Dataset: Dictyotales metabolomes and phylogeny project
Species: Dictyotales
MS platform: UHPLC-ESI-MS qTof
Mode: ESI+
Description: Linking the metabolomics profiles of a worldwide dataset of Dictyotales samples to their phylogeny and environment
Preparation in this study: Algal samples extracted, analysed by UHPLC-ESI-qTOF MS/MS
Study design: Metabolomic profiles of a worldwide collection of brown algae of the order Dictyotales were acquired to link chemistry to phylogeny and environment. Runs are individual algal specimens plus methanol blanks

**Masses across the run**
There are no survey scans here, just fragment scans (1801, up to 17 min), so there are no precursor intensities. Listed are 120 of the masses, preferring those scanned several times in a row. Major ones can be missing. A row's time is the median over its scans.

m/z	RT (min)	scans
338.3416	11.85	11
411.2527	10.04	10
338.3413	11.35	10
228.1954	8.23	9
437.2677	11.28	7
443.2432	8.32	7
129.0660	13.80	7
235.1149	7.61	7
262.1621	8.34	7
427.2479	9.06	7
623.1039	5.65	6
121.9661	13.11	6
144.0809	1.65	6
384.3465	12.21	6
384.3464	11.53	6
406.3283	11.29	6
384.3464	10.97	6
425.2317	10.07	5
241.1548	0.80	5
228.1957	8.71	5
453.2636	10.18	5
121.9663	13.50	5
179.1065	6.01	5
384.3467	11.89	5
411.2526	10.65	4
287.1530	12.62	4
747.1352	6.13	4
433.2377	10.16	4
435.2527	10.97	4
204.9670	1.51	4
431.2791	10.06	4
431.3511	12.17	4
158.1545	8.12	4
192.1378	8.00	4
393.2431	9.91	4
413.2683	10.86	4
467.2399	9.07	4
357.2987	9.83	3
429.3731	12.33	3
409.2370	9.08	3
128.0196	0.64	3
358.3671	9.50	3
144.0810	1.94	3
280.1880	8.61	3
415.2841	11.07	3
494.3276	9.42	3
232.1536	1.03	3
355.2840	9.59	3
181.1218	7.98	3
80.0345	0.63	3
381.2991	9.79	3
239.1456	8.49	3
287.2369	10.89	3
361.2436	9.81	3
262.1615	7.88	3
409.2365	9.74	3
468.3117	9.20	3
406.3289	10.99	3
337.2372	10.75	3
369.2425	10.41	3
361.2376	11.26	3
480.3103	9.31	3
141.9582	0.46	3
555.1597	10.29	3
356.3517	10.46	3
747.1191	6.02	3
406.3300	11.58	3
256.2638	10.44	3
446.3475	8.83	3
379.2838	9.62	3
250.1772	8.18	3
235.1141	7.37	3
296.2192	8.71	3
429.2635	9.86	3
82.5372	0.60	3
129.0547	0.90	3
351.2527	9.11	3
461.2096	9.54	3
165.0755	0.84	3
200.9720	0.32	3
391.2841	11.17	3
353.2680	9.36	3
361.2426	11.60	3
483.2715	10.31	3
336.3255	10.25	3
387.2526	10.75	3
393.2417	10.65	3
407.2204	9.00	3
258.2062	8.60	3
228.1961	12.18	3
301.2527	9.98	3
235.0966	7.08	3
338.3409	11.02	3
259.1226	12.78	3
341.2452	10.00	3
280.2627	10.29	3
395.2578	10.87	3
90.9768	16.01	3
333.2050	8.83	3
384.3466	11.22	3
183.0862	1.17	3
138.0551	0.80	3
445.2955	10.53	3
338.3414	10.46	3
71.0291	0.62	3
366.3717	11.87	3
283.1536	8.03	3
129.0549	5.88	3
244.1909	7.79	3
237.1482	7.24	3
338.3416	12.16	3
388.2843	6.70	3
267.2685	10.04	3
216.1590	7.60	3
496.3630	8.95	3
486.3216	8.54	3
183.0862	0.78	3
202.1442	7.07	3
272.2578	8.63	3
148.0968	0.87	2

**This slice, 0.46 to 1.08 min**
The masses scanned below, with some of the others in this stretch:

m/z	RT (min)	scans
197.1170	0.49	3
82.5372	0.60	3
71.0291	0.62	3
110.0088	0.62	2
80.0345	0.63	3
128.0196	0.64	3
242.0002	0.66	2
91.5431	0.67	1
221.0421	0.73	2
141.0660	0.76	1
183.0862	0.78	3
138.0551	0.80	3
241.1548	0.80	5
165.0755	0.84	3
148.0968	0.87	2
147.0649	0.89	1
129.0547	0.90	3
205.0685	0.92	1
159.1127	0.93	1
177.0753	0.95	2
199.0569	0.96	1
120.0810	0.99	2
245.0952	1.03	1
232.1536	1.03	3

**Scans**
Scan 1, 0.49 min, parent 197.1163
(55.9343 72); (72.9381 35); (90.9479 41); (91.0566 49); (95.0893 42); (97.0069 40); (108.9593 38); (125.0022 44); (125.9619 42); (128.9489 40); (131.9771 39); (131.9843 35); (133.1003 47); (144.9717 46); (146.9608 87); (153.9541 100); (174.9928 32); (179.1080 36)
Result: Ion formula probably C11H17O3+. Some main peaks are unassigned, so the spectrum may be mixed.

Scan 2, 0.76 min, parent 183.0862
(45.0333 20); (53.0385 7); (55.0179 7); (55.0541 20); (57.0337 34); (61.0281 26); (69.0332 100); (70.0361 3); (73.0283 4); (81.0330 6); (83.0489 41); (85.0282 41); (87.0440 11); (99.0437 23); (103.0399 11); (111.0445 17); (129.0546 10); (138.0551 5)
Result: Level 3: C6H14O6 | [M+H]+ | Mannitol or isomer | OCC(O)C(O)C(O)C(O)CO.
Peaks:
- 129.0546 C6H9O3+ (3 H2O lost)
- 111.0445 C6H7O2+
- 103.0399 C4H7O3+
- 99.0437 C5H7O2+
- 87.0440 C4H7O2+
- 85.0282 C4H5O2+
- 83.0489 C5H7O+
- 81.0330 C5H5O+
- 73.0283 C3H5O2+
- 69.0332 C4H5O+
- 61.0281 C2H5O2+
- 57.0337 C3H5O+
- 55.0541 C4H7+
- 55.0179 C3H3O+
- 53.0385 C4H5+

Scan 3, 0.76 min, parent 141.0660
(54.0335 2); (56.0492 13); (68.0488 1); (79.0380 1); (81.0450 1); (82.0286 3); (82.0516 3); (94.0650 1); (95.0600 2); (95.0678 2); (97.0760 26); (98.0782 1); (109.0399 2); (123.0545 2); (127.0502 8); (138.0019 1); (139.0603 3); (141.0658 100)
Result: Composition C6H9N2O2+; not identified further. Estimated probability 1.00.
Peaks:
- 127.0502 C5H7N2O2+ (CH2 lost)
- 123.0545 C6H7N2O+ (H2O lost)
- 109.0399 C5H5N2O+ (CH4O lost)
- 97.0760 C5H9N2+ (CO2 lost)
- 95.0600 C5H7N2+ (CH2O2 lost)
- 82.0286 C4H4NO+ (C2H5NO lost)
- 81.0450 C4H5N2+ (C2H4O2 lost)
- 68.0488 C4H6N+ (C2H3NO2 lost)
- 56.0492 C3H6N+ (C3H3NO2 lost)
- 54.0335 C3H4N+ (C3H5NO2 lost)

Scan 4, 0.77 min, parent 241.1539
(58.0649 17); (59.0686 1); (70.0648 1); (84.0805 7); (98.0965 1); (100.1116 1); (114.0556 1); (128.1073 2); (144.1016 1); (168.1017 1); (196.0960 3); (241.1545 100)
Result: Composition C12H21N2O3+; not identified further. Estimated probability 1.00. Class: Carboxylic acids and derivatives.
Peaks:
- 241.1545 C12H21N2O3+ precursor
- 196.0960 C10H14NO3+ (C2H7N lost)
- 168.1017 C9H14NO2+ (C3H7NO lost)
- 144.1016 C7H14NO2+ (C5H7NO lost)
- 128.1073 C7H14NO+
- 98.0965 C6H12N+
- 84.0805 C5H10N+
- 70.0648 C4H8N+
- 58.0649 C3H8N+

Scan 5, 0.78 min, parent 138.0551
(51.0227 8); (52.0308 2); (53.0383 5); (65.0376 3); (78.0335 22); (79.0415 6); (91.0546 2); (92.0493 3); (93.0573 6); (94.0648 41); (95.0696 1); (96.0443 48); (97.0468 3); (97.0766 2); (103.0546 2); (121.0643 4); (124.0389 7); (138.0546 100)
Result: Tentative: Homarine (C7H7NO2, [M+H]+), C[n+]1ccccc1C(=O)[O-], or a close isomer. Compound class: Pyridines and derivatives.
Peaks:
- 138.0546 C7H8NO2+ precursor
- 124.0389 C6H6NO2+ (CH2 lost)
- 96.0443 C5H6NO+ (C2H2O lost)
- 94.0648 C6H8N+ (CO2 lost)
- 93.0573 C6H7N+•
- 78.0335 C5H4N+ (C2H4O2 lost)
- 53.0383 C4H5+ (C3H3NO2 lost)

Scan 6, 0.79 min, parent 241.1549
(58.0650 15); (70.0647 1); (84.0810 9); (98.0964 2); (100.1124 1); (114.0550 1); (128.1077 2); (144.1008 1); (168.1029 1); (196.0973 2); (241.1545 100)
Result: Composition C12H21N2O3+; not identified further. Estimated probability 1.00. Class: Carboxylic acids and derivatives.
Peaks:
- 241.1545 C12H21N2O3+ precursor
- 196.0973 C10H14NO3+ (C2H7N lost)
- 128.1077 C7H14NO+
- 114.0550 C5H8NO2+
- 100.1124 C6H14N+
- 98.0964 C6H12N+
- 84.0810 C5H10N+
- 70.0647 C4H8N+
- 58.0650 C3H8N+

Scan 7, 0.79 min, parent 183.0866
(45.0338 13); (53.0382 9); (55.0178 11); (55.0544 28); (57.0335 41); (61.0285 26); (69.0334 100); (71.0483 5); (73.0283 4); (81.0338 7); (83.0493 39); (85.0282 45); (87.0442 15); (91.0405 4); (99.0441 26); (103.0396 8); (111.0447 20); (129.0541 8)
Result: [M+H]+ of C6H14O6. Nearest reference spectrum Mannitol, OCC(O)C(O)C(O)C(O)CO; the fit is partial, so an isomer is as likely. Belongs to Organic oxygen compounds / Organooxygen compounds.
Peaks:
- 129.0541 C6H9O3+ (3 H2O lost)
- 111.0447 C6H7O2+
- 103.0396 C4H7O3+
- 99.0441 C5H7O2+
- 87.0442 C4H7O2+
- 85.0282 C4H5O2+
- 83.0493 C5H7O+
- 81.0338 C5H5O+
- 73.0283 C3H5O2+
- 71.0483 C4H7O+
- 69.0334 C4H5O+
- 61.0285 C2H5O2+
- 57.0335 C3H5O+
- 55.0544 C4H7+
- 55.0178 C3H3O+
- 53.0382 C4H5+

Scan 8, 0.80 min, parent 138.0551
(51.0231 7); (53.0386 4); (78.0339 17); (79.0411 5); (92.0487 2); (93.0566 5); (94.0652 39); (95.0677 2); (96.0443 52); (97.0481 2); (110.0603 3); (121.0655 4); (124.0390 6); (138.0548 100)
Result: [M+H]+ of C7H7NO2. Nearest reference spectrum Homarine, C[n+]1ccccc1C(=O)[O-]; the fit is partial, so an isomer is as likely. (Pyridines and derivatives).
Peaks:
- 138.0548 C7H8NO2+ precursor
- 124.0390 C6H6NO2+ (CH2 lost)
- 110.0603 C6H8NO+ (CO lost)
- 96.0443 C5H6NO+ (C2H2O lost)
- 94.0652 C6H8N+ (CO2 lost)
- 93.0566 C6H7N+•
- 78.0339 C5H4N+ (C2H4O2 lost)
- 53.0386 C4H5+ (C3H3NO2 lost)

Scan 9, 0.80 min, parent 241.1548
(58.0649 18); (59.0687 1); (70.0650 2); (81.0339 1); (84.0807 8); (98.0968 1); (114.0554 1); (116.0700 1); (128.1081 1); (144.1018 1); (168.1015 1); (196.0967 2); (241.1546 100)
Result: Composition C12H21N2O3+; not identified further. Estimated probability 1.00.
Peaks:
- 241.1546 C12H21N2O3+ precursor
- 196.0967 C10H14NO3+ (C2H7N lost)
- 168.1015 C9H14NO2+ (C3H7NO lost)
- 144.1018 C7H14NO2+ (C5H7NO lost)
- 116.0700 C5H10NO2+
- 98.0968 C6H12N+
- 84.0807 C5H10N+
- 70.0650 C4H8N+
- 58.0649 C3H8N+

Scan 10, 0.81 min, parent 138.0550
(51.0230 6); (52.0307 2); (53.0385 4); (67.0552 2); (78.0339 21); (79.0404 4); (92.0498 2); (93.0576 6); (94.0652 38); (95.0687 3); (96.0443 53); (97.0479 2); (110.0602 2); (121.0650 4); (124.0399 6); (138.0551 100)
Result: Formula C7H7NO2, ion [M+H]+. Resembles Homarine (O=C([O-])c1cccc[n+]1C) but not peak for peak; possibly an isomer. Compound class: Organoheterocyclic compounds > Pyridines and derivatives.
Peaks:
- 138.0551 C7H8NO2+ precursor
- 124.0399 C6H6NO2+ (CH2 lost)
- 110.0602 C6H8NO+ (CO lost)
- 96.0443 C5H6NO+ (C2H2O lost)
- 94.0652 C6H8N+ (CO2 lost)
- 93.0576 C6H7N+•
- 78.0339 C5H4N+ (C2H4O2 lost)
- 53.0385 C4H5+ (C3H3NO2 lost)

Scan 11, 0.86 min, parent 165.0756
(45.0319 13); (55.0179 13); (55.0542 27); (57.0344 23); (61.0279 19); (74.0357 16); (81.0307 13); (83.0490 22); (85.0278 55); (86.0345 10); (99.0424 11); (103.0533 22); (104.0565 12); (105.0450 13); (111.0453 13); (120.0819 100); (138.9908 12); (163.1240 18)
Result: Precursor loses 3 H2O to 111.0453. Low-mass fragments fit 105.0450 C6H5N2+, 61.0279 C2H5O2+, 55.0542 C4H7+.

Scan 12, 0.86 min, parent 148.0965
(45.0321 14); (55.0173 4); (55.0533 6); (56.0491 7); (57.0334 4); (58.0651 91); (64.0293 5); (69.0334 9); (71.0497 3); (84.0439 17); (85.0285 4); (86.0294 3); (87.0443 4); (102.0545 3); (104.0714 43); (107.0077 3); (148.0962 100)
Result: Composition C6H14NO3+; not identified further. Estimated probability 1.00.
Peaks:
- 148.0962 C6H14NO3+ precursor
- 104.0714 C4H10NO2+ (C2H4O lost)
- 87.0443 C4H7O2+ (C2H7NO lost)
- 85.0285 C4H5O2+
- 84.0439 C4H6NO+
- 69.0334 C4H5O+
- 58.0651 C3H8N+ (C3H6O3 lost)
- 56.0491 C3H6N+ (C3H8O3 lost)
- 55.0533 C4H7+ (C2H7NO3 lost)
- 55.0173 C3H3O+

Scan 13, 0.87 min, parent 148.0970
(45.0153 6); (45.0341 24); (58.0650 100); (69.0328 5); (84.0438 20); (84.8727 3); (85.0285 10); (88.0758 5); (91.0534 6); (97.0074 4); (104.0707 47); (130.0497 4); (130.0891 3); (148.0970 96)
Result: Composition C6H14NO3+; not identified further. Estimated probability 1.00.
Peaks:
- 148.0970 C6H14NO3+ precursor
- 104.0707 C4H10NO2+ (C2H4O lost)
- 88.0758 C4H10NO+ (C2H4O2 lost)
- 85.0285 C4H5O2+
- 84.0438 C4H6NO+
- 69.0328 C4H5O+
- 58.0650 C3H8N+ (C3H6O3 lost)
- 45.0341 C2H5O+

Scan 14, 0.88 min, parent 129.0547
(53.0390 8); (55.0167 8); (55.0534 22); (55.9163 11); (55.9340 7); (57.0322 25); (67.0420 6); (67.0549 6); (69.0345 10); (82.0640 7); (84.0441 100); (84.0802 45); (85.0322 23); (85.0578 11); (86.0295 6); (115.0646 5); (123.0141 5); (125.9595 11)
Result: Low-mass fragments fit 84.0441 C4H6NO+, 67.0549 C5H7+, 55.0534 C4H7+, 53.0390 C4H5+. Often a marker: 84.0441 (glutamate or glutamine fragment); isomers are possible.

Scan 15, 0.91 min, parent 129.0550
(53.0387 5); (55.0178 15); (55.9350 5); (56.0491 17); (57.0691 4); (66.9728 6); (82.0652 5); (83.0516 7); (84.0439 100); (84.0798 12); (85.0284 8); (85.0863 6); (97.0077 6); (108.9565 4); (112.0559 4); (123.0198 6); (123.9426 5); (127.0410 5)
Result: Low-mass fragments fit 85.0284 C4H5O2+, 55.0178 C3H3O+, 53.0387 C4H5+.

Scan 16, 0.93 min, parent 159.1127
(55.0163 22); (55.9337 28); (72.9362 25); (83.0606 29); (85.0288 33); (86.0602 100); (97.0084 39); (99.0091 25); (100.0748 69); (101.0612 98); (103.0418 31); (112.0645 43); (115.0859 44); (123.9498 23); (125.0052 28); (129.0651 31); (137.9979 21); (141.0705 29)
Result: Ion formula probably C7H15N2O2+. Some main peaks are unassigned, so the spectrum may be mixed.

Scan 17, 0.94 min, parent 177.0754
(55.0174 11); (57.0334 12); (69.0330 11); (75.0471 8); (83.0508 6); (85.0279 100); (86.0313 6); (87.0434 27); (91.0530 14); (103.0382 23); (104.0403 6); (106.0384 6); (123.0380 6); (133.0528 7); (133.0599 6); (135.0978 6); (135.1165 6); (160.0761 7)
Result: C7H13O5+; most likely C7H12O5 as [M+H]+. No structure assigned. Estimated probability 0.82.
Peaks:
- 103.0382 C4H7O3+ (C3H6O2 lost)
- 87.0434 C4H7O2+ (C3H6O3 lost)
- 85.0279 C4H5O2+ (C3H8O3 lost)
- 69.0330 C4H5O+
- 57.0334 C3H5O+
- 55.0174 C3H3O+

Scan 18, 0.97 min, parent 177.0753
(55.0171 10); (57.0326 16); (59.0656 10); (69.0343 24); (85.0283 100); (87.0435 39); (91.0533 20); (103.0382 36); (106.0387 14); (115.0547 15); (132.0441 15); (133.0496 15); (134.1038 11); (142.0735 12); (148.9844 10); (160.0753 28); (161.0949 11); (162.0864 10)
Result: Composition C7H13O5+; not identified further. Estimated probability 0.99.
Peaks:
- 133.0496 C5H9O4+ (C2H4O lost)
- 103.0382 C4H7O3+ (C3H6O2 lost)
- 87.0435 C4H7O2+ (C3H6O3 lost)
- 85.0283 C4H5O2+ (C3H8O3 lost)
- 69.0343 C4H5O+
- 57.0326 C3H5O+
- 55.0171 C3H3O+

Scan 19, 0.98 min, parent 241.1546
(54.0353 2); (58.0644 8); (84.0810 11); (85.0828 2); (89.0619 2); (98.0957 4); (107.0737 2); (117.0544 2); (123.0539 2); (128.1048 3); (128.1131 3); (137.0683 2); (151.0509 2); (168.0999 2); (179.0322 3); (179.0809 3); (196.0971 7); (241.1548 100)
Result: Ion formula probably C12H21N2O3+. Estimated probability 0.68.
Peaks:
- 241.1548 C12H21N2O3+ precursor
- 196.0971 C10H14NO3+ (C2H7N lost)
- 179.0809 C9H11N2O2+
- 117.0544 C5H9O3+
- 107.0737 C7H9N+•
- 98.0957 C6H12N+
- 84.0810 C5H10N+
- 58.0644 C3H8N+

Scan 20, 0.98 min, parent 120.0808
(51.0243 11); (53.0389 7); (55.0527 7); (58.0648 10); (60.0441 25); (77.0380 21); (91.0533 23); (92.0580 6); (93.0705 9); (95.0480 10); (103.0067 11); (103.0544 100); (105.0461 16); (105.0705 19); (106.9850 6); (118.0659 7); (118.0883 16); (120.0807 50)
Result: Composition C8H10N+; not identified further. Estimated probability 0.99.
Peaks:
- 120.0807 C8H10N+ precursor
- 103.0544 C8H7+ (NH3 lost)
- 93.0705 C7H9+ (HCN lost)
- 91.0533 C7H7+ (CH3N lost)
- 77.0380 C6H5+ (C2H5N lost)
- 53.0389 C4H5+ (C4H5N lost)

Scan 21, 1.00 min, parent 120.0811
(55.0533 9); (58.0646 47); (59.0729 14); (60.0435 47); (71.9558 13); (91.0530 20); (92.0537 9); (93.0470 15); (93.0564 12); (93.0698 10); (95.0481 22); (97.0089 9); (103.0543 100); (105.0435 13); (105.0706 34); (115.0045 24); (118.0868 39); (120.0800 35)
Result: Composition C8H10N+; not identified further. This scan alone may not settle the call.

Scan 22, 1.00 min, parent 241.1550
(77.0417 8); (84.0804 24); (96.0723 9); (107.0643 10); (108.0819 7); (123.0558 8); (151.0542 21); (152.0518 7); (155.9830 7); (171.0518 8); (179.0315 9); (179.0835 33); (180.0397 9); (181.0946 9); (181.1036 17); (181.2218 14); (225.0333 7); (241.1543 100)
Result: Ion formula probably C12H21N2O3+. This scan alone may not settle the call.

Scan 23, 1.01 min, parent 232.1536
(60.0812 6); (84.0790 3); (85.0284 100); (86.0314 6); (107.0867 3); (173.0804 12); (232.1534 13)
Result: acylcarnitine; CAR 4:0; C11H21NO4; [M+H]+.
Peaks:
- 232.1534 C11H22NO4+ precursor
- 173.0804 C8H13O4+ (C3H9N lost)
- 85.0284 C4H5O2+
- 60.0812 C3H10N+

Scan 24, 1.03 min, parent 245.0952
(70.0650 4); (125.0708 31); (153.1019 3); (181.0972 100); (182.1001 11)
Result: Tentatively Cyclo(L-Pro-OMet), C[S+]([O-])CCC1NC(=O)C2CCCN2C1=O or a related isomer (C10H16N2O3S, [M+H]+). Estimated probability 0.63. Class: Carboxylic acids and derivatives.
Peaks:
- 181.0972 C9H13N2O2+ (CH4OS lost)
- 125.0708 C6H9N2O+

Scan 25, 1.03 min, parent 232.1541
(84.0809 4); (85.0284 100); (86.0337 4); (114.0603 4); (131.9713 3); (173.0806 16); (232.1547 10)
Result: Lipid: CAR 4:0 (C11H21NO4, [M+H]+).
Peaks:
- 232.1547 C11H22NO4+ precursor
- 173.0806 C8H13O4+ (C3H9N lost)
- 85.0284 C4H5O2+

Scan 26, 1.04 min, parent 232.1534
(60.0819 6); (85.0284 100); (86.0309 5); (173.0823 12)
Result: CAR 4:0, C11H21NO4, [M+H]+ (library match). Branching and the place of the chain on the backbone are not determined.
Peaks:
- 85.0284 C4H5O2+

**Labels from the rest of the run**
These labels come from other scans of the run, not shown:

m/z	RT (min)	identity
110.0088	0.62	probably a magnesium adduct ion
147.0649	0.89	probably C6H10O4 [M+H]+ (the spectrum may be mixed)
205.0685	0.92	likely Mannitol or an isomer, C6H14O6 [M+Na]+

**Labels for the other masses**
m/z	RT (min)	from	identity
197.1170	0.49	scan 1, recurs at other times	tentatively C11H17O3+ (the spectrum may be mixed) (perhaps background, or a peak's tail)
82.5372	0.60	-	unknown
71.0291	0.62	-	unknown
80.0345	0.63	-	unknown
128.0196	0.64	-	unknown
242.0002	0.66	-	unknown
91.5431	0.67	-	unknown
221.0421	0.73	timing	probably [M+K]+ of the molecule that gives 183.0862 (tentatively Mannitol or an isomer)
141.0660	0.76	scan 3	C6H9N2O2+
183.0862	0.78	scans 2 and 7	tentatively Mannitol or an isomer, C6H14O6 [M+H]+
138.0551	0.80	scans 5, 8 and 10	tentatively Homarine or an isomer, C7H7NO2 [M+H]+
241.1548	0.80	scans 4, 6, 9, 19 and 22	C12H21N2O3+
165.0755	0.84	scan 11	unknown
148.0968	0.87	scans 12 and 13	C6H14NO3+
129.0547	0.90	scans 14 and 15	unknown
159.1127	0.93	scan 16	tentatively C7H15N2O2+ (the spectrum may be mixed)
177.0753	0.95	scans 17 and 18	probably C7H12O5 [M+H]+
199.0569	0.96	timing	probably [M+Na]+ of the molecule that gives 177.0753 (C7H12O5)
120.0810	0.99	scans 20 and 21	C8H10N+
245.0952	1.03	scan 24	tentatively Cyclo(L-Pro-OMet) or an isomer, C10H16N2O3S [M+H]+
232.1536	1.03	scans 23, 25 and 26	CAR 4:0, C11H21NO4 [M+H]+

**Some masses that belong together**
- At 0.78 min, 2 masses probably come from one molecule, tentatively Mannitol or an isomer (C6H14O6): 183.0862 [M+H]+ and 221.0421 [M+K]+.
- At 0.95 min, 2 masses probably come from one molecule, C7H12O5: 177.0753 [M+H]+ and 199.0569 [M+Na]+.